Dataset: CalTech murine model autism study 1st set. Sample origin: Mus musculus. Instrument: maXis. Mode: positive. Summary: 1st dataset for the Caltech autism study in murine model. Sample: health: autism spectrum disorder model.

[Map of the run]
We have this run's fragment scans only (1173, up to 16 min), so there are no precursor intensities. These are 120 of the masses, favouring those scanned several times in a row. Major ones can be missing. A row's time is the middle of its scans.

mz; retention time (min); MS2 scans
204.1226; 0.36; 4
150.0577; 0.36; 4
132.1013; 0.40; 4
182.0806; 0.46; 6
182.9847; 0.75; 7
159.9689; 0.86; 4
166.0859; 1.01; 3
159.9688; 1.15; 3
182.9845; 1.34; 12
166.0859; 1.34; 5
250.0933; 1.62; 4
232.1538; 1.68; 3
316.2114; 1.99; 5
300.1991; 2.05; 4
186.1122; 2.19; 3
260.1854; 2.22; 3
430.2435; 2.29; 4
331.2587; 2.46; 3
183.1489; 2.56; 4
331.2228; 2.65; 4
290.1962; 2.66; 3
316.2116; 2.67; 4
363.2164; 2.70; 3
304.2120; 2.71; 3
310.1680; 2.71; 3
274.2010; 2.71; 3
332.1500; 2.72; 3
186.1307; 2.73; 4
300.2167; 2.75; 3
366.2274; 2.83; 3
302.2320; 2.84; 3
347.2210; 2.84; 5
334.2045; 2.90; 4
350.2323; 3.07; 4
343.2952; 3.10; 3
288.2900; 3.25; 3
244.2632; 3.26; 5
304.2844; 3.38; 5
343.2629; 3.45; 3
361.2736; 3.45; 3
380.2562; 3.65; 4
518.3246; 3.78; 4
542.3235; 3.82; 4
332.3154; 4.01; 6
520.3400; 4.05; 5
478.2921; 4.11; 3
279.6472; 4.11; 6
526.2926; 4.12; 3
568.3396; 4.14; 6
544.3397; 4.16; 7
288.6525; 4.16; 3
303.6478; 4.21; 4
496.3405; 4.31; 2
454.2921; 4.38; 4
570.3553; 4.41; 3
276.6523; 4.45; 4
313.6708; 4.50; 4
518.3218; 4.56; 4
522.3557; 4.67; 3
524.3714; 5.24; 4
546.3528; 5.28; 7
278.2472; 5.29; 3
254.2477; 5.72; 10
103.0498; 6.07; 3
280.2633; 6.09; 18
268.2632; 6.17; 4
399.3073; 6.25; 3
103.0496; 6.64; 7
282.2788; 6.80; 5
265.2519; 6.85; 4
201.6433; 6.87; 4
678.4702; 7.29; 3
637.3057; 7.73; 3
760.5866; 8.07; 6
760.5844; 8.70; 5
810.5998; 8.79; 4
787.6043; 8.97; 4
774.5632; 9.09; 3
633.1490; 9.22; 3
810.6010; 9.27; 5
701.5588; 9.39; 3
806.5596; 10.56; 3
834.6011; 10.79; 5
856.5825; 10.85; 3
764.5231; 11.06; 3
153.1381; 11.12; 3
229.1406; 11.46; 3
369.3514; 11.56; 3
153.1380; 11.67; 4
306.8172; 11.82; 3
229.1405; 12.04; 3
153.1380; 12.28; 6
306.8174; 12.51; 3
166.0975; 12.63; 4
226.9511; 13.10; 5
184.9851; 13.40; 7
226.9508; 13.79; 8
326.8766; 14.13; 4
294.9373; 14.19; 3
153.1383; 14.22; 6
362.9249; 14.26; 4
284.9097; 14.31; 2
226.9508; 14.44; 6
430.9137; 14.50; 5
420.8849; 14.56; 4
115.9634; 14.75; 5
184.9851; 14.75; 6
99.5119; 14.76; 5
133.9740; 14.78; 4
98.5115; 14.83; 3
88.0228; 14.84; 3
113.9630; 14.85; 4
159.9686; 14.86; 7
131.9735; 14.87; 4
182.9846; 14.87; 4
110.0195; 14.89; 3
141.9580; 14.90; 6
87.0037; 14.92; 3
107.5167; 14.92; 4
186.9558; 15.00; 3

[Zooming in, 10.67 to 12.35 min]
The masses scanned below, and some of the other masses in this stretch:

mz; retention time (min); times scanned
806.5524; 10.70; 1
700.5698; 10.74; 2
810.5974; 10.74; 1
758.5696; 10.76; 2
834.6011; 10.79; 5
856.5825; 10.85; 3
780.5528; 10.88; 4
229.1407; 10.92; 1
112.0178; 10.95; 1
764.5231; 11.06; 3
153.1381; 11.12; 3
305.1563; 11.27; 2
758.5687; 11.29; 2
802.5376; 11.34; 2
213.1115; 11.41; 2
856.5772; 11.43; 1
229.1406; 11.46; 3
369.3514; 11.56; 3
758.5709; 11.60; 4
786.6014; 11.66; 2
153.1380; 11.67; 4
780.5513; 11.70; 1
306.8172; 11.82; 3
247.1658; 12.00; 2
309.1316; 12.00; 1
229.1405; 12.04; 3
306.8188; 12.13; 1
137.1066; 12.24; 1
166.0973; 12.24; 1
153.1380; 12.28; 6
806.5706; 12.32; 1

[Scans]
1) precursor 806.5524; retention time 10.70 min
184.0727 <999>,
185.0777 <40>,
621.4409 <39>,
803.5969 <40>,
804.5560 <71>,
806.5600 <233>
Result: Best ion formula, uncertain: C42H81NO11P+.
Peak assignments:
  184.0727: C5H15NO4P+

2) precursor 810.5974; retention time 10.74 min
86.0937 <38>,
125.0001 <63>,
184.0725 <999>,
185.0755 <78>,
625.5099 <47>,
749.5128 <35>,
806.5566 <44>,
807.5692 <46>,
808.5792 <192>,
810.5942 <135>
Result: Ion C46H85NO8P+, likely [M+H]+ of C46H84NO8P; structure open. Likely class: Glycerophospholipids.
Peak assignments:
  125.0001: C2H6O4P+
  184.0725: C5H15NO4P+
  625.5099: C34H74O7P+
  810.5942: precursor

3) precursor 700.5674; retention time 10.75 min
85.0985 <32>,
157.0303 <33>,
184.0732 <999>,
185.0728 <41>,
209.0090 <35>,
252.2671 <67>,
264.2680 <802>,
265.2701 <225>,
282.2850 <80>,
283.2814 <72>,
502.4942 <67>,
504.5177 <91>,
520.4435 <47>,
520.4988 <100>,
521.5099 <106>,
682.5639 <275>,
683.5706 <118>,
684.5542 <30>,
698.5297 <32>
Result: Lipid: HexCer 18:1;O2/16:0 (C40H77NO8, [M+H]+).
Peak assignments:
  252.2671: C17H34N+
  264.2680: C18H34N+
  502.4942: C34H64NO+
  520.4988: C38H64+•
  521.5099: C38H65+
  682.5639: C40H76NO7+ loss of H2O

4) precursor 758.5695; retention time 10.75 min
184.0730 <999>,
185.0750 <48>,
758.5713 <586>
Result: A weak lead: PC 34:2, C42H80NO8P, [M+H]+.
Peak assignments:
  184.0730: C5H15NO4P+
  758.5713: precursor

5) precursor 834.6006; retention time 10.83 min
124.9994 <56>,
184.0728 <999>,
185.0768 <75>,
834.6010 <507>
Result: [M+H]+ of PC 40:6, C48H84NO8P (rule-based lipid annotation). Sum composition; the individual chains are not resolved.
Peak assignments:
  124.9994: C2H6O4P+
  184.0728: C5H15NO4P+
  834.6010: precursor

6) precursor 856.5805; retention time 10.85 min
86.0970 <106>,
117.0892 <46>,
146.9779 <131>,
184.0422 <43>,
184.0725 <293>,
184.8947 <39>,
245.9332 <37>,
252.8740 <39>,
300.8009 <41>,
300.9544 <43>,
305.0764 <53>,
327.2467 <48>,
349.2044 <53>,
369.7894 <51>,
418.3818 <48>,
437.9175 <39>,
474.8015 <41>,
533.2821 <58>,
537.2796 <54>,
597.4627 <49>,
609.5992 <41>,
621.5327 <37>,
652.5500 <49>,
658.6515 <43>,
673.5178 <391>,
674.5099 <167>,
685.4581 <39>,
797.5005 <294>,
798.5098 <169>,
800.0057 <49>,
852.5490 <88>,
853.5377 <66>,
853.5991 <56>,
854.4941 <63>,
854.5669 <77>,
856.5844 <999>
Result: Comes out with scan 5, and together they fit one molecule, C48H84NO8P, as [M+H]+ there and [M+Na]+ here. That would make the ion C48H84NNaO8P+.
Peak assignments:
  86.0970: C5H12N+
  533.2821: C27H45NNaO6P+•
  609.5992: C43H77O+
  797.5005: C45H75NaO8P+ loss of C3H9N
  798.5098: C45H76NaO8P+•
  856.5844: precursor

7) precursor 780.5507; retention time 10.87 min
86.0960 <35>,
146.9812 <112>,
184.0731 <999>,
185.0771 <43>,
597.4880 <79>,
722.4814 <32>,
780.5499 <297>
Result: Best ion formula, uncertain: C42H80NNaO8P+.
Peak assignments:
  146.9812: C2H5NaO4P+
  597.4880: C39H65O4+
  780.5499: precursor

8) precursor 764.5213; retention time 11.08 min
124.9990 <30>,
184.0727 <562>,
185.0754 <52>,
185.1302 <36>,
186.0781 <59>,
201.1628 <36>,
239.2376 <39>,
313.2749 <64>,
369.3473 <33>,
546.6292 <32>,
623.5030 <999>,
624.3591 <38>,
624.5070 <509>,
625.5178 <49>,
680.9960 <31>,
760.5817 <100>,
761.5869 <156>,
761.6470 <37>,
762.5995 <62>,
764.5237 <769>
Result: The ion is C43H75NO8P+.
Peak assignments:
  184.0727: C5H15NO4P+
  623.5030: C41H67O4+
  624.5070: C37H71NO4P+
  625.5178: C41H69O4+
  764.5237: precursor

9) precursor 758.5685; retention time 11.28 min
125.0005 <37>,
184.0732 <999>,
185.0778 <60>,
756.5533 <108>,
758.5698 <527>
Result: Level 3: PC 34:2 | C42H80NO8P | [M+H]+.
Peak assignments:
  184.0732: C5H15NO4P+
  758.5698: precursor

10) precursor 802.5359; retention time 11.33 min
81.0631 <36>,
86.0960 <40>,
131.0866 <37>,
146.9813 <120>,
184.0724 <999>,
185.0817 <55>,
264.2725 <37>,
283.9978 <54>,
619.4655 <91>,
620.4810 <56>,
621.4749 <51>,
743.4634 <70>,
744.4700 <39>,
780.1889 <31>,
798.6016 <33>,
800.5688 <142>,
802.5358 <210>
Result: Ion C46H77NO8P+, likely [M+H]+ of C46H76NO8P; structure open.
Peak assignments:
  184.0724: C5H15NO4P+
  743.4634: C43H68O8P+ loss of C3H9N
  802.5358: precursor

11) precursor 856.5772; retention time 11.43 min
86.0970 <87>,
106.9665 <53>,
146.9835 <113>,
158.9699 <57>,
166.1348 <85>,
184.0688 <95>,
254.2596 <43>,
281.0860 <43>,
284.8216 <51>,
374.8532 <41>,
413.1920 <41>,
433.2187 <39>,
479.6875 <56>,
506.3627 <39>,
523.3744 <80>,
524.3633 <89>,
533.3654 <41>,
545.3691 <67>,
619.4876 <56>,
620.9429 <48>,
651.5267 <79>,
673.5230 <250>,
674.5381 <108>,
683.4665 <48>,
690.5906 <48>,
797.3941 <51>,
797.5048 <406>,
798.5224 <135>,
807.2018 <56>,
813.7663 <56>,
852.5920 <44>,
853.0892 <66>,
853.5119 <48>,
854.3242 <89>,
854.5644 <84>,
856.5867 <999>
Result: A weak lead: PC 40:6, C48H84NO8P, [M+Na]+. A better scan would help confirm this.
Peak assignments:
  86.0970: C5H12N+
  146.9835: C4H4O4P+
  158.9699: C4H2NO4P+•
  506.3627: C33H48NO3+
  545.3691: C31H55NaO4P+
  683.4665: C38H68O8P+
  797.5048: C45H75NaO8P+ loss of C3H9N
  856.5867: precursor

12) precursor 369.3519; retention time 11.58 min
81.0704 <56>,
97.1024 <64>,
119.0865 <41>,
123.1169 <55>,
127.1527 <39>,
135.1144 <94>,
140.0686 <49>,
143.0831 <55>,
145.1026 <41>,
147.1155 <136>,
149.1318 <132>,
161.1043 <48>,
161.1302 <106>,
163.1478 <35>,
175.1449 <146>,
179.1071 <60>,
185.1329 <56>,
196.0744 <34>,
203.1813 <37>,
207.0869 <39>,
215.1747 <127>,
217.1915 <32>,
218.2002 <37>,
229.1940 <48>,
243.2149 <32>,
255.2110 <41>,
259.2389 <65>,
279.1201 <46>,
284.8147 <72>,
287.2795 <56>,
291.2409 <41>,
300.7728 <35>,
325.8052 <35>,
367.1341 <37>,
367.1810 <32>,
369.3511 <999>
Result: Best ion formula, uncertain: C27H45+.

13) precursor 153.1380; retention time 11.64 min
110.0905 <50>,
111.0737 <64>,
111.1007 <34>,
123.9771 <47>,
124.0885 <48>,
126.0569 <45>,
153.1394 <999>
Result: Best ion formula, uncertain: C9H17N2+. A better scan would help confirm this.

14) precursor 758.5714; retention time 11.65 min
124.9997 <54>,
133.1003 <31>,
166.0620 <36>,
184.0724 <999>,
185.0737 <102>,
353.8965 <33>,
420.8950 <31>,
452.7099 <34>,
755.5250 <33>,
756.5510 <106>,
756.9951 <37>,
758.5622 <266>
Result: phosphatidylcholine; PC 34:2; C42H80NO8P; [M+H]+.
Peak assignments:
  124.9997: C2H6O4P+
  184.0724: C5H15NO4P+
  758.5622: precursor

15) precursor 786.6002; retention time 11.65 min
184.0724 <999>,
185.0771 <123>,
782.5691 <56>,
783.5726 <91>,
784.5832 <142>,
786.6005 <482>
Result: [M+H]+ of PC 36:2, C44H84NO8P (rule-based lipid annotation).
Peak assignments:
  184.0724: C5H15NO4P+
  786.6005: precursor

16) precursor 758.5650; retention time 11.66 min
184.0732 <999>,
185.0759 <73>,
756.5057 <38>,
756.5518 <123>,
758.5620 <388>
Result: [M+H]+ of PC 34:2, C42H80NO8P (rule-based lipid annotation).
Peak assignments:
  184.0732: C5H15NO4P+
  758.5620: precursor

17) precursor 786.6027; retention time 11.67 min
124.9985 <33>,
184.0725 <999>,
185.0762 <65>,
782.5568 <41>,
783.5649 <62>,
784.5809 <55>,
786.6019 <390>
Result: phosphatidylcholine; PC 36:2; C44H84NO8P; [M+H]+. Only the total of carbons and double bonds is known.
Peak assignments:
  184.0725: C5H15NO4P+
  786.6019: precursor

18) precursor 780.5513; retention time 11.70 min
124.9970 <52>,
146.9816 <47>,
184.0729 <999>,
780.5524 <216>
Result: The ion is C42H80NNaO8P+. Another ion of the same compound would help confirm this.
Peak assignments:
  146.9816: C2H5NaO4P+
  780.5524: precursor

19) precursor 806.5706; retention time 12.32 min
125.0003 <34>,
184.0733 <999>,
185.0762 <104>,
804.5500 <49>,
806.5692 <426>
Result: phosphatidylcholine; PC 38:6; C46H80NO8P; [M+H]+.
Peak assignments:
  184.0733: C5H15NO4P+
  806.5692: precursor

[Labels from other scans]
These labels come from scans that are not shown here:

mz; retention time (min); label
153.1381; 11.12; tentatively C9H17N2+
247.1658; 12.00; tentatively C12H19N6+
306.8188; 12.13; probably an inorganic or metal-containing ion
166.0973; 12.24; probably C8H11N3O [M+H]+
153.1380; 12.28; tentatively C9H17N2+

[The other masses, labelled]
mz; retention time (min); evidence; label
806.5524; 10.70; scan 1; tentatively C42H81NO11P+
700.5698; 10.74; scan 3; HexCer 18:1;O2/16:0, C40H77NO8 [M+H]+
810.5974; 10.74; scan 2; probably C46H84NO8P [M+H]+
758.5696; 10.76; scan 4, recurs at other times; tentatively PC 34:2, C42H80NO8P [M+H]+ (perhaps background, or a peak's tail)
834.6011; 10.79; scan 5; PC 40:6, C48H84NO8P [M+H]+
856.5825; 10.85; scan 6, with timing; probably [M+Na]+ of the molecule that gives 834.6011 (PC 40:6)
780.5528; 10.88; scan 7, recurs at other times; tentatively C42H80NNaO8P+ (perhaps background, or a peak's tail)
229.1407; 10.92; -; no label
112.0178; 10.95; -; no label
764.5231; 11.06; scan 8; C43H75NO8P+
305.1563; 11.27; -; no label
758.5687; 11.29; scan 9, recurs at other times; PC 34:2, C42H80NO8P [M+H]+ (perhaps background, or a peak's tail)
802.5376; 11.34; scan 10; probably C46H76NO8P [M+H]+
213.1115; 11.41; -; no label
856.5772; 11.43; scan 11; tentatively PC 40:6, C48H84NO8P [M+Na]+
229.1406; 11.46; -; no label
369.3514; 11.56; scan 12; tentatively C27H45+
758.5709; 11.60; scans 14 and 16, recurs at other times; PC 34:2, C42H80NO8P [M+H]+ (perhaps background, or a peak's tail)
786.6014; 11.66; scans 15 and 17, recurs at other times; PC 36:2, C44H84NO8P [M+H]+ (perhaps background, or a peak's tail)
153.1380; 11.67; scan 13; tentatively C9H17N2+
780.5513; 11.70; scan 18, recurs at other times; probably C42H80NNaO8P+ (perhaps background, or a peak's tail)
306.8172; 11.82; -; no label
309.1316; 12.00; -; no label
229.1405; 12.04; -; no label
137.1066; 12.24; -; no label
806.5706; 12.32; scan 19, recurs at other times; PC 38:6, C46H80NO8P [M+H]+ (perhaps background, or a peak's tail)

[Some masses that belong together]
- At 10.79 min, 2 masses probably come from one molecule, PC 40:6 (C48H84NO8P): 834.6011 [M+H]+ and 856.5825 [M+Na]+.